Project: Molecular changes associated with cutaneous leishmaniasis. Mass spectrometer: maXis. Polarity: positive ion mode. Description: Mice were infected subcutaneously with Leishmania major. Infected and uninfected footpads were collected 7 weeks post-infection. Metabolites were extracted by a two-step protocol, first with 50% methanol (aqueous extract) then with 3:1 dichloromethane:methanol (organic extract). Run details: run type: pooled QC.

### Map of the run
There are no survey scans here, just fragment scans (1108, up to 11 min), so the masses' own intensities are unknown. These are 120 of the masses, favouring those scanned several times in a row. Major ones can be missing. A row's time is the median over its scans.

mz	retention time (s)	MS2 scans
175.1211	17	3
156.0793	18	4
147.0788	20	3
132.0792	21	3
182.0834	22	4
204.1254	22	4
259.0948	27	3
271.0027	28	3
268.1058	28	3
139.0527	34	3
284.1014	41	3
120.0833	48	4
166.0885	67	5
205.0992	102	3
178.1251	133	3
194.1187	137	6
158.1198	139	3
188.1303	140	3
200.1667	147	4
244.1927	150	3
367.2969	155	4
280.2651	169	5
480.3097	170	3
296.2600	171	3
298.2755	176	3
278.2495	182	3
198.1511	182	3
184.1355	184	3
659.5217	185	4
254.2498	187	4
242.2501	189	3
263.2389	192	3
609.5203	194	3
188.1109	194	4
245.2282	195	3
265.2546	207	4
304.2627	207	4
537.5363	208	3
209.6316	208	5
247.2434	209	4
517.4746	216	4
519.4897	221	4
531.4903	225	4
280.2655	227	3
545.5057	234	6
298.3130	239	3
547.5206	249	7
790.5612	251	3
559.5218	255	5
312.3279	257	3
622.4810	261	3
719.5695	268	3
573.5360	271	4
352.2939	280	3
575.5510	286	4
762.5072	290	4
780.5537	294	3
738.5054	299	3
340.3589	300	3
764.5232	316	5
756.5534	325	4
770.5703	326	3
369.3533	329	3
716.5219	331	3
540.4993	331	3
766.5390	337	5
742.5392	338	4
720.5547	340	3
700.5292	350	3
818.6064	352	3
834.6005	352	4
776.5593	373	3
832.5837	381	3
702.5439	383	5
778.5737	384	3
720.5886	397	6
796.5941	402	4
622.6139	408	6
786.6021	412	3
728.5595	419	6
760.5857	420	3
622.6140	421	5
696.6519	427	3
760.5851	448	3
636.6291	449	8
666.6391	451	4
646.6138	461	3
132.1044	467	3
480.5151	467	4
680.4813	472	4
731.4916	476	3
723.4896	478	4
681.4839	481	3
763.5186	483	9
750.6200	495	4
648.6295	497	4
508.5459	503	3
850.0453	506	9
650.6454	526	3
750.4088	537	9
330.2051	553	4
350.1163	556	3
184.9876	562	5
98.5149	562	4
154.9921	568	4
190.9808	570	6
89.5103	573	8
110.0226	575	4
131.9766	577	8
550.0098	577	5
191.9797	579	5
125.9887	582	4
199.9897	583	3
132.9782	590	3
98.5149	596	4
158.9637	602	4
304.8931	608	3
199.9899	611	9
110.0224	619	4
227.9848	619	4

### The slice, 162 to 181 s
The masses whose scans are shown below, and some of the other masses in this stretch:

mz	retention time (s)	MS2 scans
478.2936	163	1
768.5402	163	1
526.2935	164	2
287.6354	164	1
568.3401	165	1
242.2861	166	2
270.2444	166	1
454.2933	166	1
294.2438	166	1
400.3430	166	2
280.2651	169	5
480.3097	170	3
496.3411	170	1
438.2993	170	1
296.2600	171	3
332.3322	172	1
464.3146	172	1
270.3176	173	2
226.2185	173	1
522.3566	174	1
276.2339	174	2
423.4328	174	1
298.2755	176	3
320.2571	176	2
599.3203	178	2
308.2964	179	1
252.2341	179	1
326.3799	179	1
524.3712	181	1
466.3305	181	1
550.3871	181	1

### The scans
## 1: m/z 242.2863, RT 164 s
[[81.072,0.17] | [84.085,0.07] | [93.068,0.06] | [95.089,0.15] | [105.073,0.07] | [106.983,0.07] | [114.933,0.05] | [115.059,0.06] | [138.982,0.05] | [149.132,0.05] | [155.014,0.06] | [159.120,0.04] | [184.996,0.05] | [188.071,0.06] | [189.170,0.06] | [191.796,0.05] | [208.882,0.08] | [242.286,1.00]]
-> Ion formula probably C16H36N+. A better scan would help confirm this.

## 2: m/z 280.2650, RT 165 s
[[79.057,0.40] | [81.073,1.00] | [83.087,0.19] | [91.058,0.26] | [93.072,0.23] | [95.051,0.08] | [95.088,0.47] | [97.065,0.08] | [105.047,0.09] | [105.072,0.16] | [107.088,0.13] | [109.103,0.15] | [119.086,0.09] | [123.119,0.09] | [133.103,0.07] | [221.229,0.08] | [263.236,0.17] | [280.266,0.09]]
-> Ion formula probably C18H34NO+. A better scan would help confirm this. Much of the strong signal is not assigned to this ion.

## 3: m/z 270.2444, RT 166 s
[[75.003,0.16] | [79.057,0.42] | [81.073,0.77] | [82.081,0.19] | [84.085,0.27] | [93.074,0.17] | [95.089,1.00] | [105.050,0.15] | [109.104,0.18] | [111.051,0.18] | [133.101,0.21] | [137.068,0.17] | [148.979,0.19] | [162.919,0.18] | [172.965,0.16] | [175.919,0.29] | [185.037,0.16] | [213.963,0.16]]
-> Ion formula probably C16H32NO2+. A better scan would help confirm this. Much of the strong signal is not assigned to this ion.

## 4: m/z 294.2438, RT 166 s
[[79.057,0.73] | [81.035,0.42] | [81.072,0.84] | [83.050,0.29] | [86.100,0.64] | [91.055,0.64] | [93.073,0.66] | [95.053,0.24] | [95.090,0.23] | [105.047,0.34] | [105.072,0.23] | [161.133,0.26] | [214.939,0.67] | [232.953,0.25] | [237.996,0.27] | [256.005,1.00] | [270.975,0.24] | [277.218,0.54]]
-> Ion formula probably C18H32NO2+. Much of the strong signal is not assigned to this ion.

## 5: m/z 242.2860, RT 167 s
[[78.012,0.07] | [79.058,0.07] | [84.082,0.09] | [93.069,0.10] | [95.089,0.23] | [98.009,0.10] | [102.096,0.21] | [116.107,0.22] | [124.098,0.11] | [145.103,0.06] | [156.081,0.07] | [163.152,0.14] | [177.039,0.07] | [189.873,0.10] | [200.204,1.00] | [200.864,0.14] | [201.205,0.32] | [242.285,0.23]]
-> Ion formula probably C16H36N+. A better scan would help confirm this. Much of the strong signal is not assigned to this ion.

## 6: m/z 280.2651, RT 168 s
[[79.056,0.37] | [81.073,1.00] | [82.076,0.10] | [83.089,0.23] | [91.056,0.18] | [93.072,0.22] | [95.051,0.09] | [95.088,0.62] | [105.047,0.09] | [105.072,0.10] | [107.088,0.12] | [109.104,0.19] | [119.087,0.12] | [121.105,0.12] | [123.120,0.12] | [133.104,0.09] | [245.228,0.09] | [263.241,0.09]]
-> Ion formula probably C18H34NO+. A better scan would help confirm this. Much of the strong signal is not assigned to this ion.

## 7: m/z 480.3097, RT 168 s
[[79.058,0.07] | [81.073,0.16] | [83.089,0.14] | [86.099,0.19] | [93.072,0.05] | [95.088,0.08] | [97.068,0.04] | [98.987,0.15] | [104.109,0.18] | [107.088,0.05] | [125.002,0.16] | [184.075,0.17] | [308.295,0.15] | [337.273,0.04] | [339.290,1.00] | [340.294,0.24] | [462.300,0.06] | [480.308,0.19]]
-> Ion formula C23H47NO7P+; adduct and structure open. A better scan would help confirm this. (p = 0.95).
Assigned peaks: m/z 93.072 C7H9+; m/z 125.002 C2H6O4P+; m/z 308.295 C20H38NO+; m/z 337.273 C21H37O3+; m/z 339.290 C21H39O3+; m/z 462.300 C23H45NO6P+ (H2O lost); m/z 480.308 C23H47NO7P+ (precursor)

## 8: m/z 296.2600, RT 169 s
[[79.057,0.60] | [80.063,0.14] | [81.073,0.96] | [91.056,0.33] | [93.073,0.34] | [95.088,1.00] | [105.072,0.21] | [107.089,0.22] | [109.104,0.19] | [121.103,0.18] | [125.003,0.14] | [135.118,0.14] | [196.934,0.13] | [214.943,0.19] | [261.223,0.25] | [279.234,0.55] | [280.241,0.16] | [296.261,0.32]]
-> Ion formula probably C18H34NO2+. A better scan would help confirm this. Much of the strong signal is not assigned to this ion.

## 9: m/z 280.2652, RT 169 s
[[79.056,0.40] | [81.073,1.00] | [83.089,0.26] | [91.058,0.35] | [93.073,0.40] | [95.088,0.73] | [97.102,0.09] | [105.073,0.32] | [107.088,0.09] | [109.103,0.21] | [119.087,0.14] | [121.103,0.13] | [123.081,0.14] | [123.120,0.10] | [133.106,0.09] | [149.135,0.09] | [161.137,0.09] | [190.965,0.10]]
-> Ion formula probably C18H34NO+. A better scan would help confirm this. Much of the strong signal is not assigned to this ion.

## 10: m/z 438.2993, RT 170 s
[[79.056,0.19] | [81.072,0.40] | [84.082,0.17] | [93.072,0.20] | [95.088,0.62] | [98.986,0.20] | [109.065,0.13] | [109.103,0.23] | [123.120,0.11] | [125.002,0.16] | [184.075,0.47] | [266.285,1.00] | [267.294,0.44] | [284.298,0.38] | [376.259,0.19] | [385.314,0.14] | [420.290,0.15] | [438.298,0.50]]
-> Ion formula C21H45NO6P+; adduct and structure open. A better scan would help confirm this. (p = 0.95).
Assigned peaks: m/z 79.056 C6H7+; m/z 84.082 C5H10N+; m/z 109.065 C7H9O+; m/z 109.103 C8H13+; m/z 266.285 C18H36N+; m/z 376.259 C19H39NO4P+ (C2H6O2 lost); m/z 420.290 C21H43NO5P+ (H2O lost); m/z 438.298 C21H45NO6P+ (precursor)

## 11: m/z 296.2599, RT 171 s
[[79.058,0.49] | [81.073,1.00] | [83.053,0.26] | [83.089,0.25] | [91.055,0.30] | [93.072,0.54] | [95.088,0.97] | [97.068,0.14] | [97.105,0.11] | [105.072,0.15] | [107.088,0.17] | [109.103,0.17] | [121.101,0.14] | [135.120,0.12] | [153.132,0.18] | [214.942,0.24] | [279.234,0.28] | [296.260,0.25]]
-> Ion formula probably C18H34NO2+. A better scan would help confirm this. Much of the strong signal is not assigned to this ion.

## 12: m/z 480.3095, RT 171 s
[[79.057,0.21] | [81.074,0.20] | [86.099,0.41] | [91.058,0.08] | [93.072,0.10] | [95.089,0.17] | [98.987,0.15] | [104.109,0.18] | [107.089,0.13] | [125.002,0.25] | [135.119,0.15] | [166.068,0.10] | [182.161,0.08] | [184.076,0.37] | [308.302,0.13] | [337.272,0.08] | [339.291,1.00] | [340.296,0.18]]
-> Ion formula C23H47NO7P+; adduct and structure open. A better scan would help confirm this.

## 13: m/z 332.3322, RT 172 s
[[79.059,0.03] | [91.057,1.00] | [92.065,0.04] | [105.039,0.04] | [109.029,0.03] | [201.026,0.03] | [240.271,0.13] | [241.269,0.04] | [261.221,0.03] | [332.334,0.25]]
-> Ion formula probably C23H42N+. A better scan would help confirm this. Much of the strong signal is not assigned to this ion.

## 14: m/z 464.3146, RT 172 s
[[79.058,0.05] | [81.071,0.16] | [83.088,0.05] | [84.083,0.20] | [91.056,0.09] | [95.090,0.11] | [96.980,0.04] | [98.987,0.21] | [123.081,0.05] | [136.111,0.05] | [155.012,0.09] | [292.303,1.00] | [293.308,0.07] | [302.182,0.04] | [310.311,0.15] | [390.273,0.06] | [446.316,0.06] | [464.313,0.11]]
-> Tentatively the lipid LPE O-18:2 (C23H46NO6P, [M+H]+). (p = 0.68).
Assigned peaks: m/z 81.071 C6H9+; m/z 123.081 C8H11O+; m/z 292.303 C20H38N+; m/z 310.311 C20H40NO+; m/z 464.313 C23H47NO6P+ (precursor)

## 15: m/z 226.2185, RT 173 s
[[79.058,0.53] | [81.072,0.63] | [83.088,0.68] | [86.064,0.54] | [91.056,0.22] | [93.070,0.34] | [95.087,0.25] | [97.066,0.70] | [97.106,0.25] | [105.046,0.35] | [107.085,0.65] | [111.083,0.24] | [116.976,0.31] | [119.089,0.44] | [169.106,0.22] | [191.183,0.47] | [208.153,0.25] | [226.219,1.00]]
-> Ion formula probably C14H28NO+. This spectrum alone may not be enough to confirm it. Much of the strong signal is not assigned to this ion.

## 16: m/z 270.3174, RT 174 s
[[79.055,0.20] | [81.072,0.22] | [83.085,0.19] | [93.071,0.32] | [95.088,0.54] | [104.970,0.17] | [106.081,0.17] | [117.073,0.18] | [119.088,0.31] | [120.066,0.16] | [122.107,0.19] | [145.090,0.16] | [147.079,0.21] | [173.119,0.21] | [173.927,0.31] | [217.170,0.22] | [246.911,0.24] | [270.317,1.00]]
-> Unknown.

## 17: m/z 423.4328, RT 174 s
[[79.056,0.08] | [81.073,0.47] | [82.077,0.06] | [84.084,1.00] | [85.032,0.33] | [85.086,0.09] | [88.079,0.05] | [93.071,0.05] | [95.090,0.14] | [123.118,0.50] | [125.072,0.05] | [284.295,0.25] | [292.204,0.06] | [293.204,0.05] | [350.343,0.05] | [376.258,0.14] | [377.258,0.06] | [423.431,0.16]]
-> Ion formula probably C27H55N2O+. A better scan would help confirm this. Much of the strong signal is not assigned to this ion.

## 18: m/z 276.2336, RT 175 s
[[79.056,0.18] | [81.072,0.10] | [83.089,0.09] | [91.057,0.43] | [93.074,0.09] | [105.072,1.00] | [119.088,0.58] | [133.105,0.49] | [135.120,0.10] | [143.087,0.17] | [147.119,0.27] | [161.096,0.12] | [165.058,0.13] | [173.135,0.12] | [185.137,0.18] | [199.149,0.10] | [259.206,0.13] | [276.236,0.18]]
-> Precursor loses NH3 to 259.206.

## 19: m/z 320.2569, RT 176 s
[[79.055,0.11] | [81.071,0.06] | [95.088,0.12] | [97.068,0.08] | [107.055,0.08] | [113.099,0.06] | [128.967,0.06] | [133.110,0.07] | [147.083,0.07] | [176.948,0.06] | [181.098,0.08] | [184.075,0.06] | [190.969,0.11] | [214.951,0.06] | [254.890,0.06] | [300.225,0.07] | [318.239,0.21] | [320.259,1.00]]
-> Ion formula probably C20H34NO2+.

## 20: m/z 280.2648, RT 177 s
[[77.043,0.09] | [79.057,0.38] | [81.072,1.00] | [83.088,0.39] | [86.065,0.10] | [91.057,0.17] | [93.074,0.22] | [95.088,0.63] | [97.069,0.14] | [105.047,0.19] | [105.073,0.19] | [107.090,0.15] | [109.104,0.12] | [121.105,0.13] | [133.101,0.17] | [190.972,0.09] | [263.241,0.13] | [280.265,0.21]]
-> Ion formula probably C18H34NO+. A better scan would help confirm this. Much of the strong signal is not assigned to this ion.

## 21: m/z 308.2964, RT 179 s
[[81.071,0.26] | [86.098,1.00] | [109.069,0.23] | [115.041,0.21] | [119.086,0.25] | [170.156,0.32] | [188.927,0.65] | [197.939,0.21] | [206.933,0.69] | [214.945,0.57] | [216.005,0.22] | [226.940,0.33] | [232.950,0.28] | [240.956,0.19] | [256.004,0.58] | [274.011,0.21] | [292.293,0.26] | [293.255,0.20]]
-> No confident match or formula.

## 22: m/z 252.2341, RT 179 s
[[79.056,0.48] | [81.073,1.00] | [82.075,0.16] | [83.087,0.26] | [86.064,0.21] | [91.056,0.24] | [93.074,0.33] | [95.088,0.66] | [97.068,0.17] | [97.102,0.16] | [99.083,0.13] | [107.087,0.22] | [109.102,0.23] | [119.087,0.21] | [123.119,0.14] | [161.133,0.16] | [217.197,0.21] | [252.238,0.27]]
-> Ion formula probably C16H30NO+. Much of the strong signal is not assigned to this ion.

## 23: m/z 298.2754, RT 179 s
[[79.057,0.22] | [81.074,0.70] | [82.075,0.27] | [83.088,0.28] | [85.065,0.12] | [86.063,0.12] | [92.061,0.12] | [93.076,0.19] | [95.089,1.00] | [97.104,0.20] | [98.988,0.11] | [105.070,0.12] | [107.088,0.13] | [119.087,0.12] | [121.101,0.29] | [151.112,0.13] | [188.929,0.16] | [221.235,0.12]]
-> Ion formula probably C18H36NO2+. A better scan would help confirm this. Much of the strong signal is not assigned to this ion.

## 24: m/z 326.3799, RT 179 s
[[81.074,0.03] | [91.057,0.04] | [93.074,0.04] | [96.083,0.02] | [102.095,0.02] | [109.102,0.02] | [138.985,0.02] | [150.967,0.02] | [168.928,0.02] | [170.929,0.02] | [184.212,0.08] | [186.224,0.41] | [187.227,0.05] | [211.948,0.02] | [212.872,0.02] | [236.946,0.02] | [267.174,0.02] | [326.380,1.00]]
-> Ion formula probably C22H48N+.

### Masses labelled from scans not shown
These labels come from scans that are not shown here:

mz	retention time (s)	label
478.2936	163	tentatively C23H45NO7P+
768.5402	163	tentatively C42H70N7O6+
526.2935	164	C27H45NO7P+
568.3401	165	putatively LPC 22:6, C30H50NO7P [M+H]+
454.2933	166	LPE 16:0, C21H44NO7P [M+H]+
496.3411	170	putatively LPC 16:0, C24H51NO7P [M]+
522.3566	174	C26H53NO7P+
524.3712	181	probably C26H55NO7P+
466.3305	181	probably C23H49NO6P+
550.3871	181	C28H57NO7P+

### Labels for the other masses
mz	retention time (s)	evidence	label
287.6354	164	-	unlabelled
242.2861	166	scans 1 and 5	tentatively C16H36N+
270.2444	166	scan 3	tentatively C16H32NO2+ (the spectrum may be mixed)
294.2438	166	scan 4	tentatively C18H32NO2+ (the spectrum may be mixed)
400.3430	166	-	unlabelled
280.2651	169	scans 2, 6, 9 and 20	tentatively C18H34NO+ (the spectrum may be mixed)
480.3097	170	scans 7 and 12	probably C23H47NO7P+
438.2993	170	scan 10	probably C21H45NO6P+
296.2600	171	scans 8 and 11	tentatively C18H34NO2+ (the spectrum may be mixed)
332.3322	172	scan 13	tentatively C23H42N+ (the spectrum may be mixed)
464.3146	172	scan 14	tentatively LPE O-18:2, C23H46NO6P [M+H]+
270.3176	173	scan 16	unlabelled
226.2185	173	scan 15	tentatively C14H28NO+ (the spectrum may be mixed)
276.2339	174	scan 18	unlabelled
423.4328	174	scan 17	tentatively C27H55N2O+ (the spectrum may be mixed)
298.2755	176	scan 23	tentatively C18H36NO2+ (the spectrum may be mixed)
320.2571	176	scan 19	tentatively C20H34NO2+
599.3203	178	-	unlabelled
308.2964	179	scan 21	unlabelled
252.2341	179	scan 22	tentatively C16H30NO+ (the spectrum may be mixed)
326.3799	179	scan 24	tentatively C22H48N+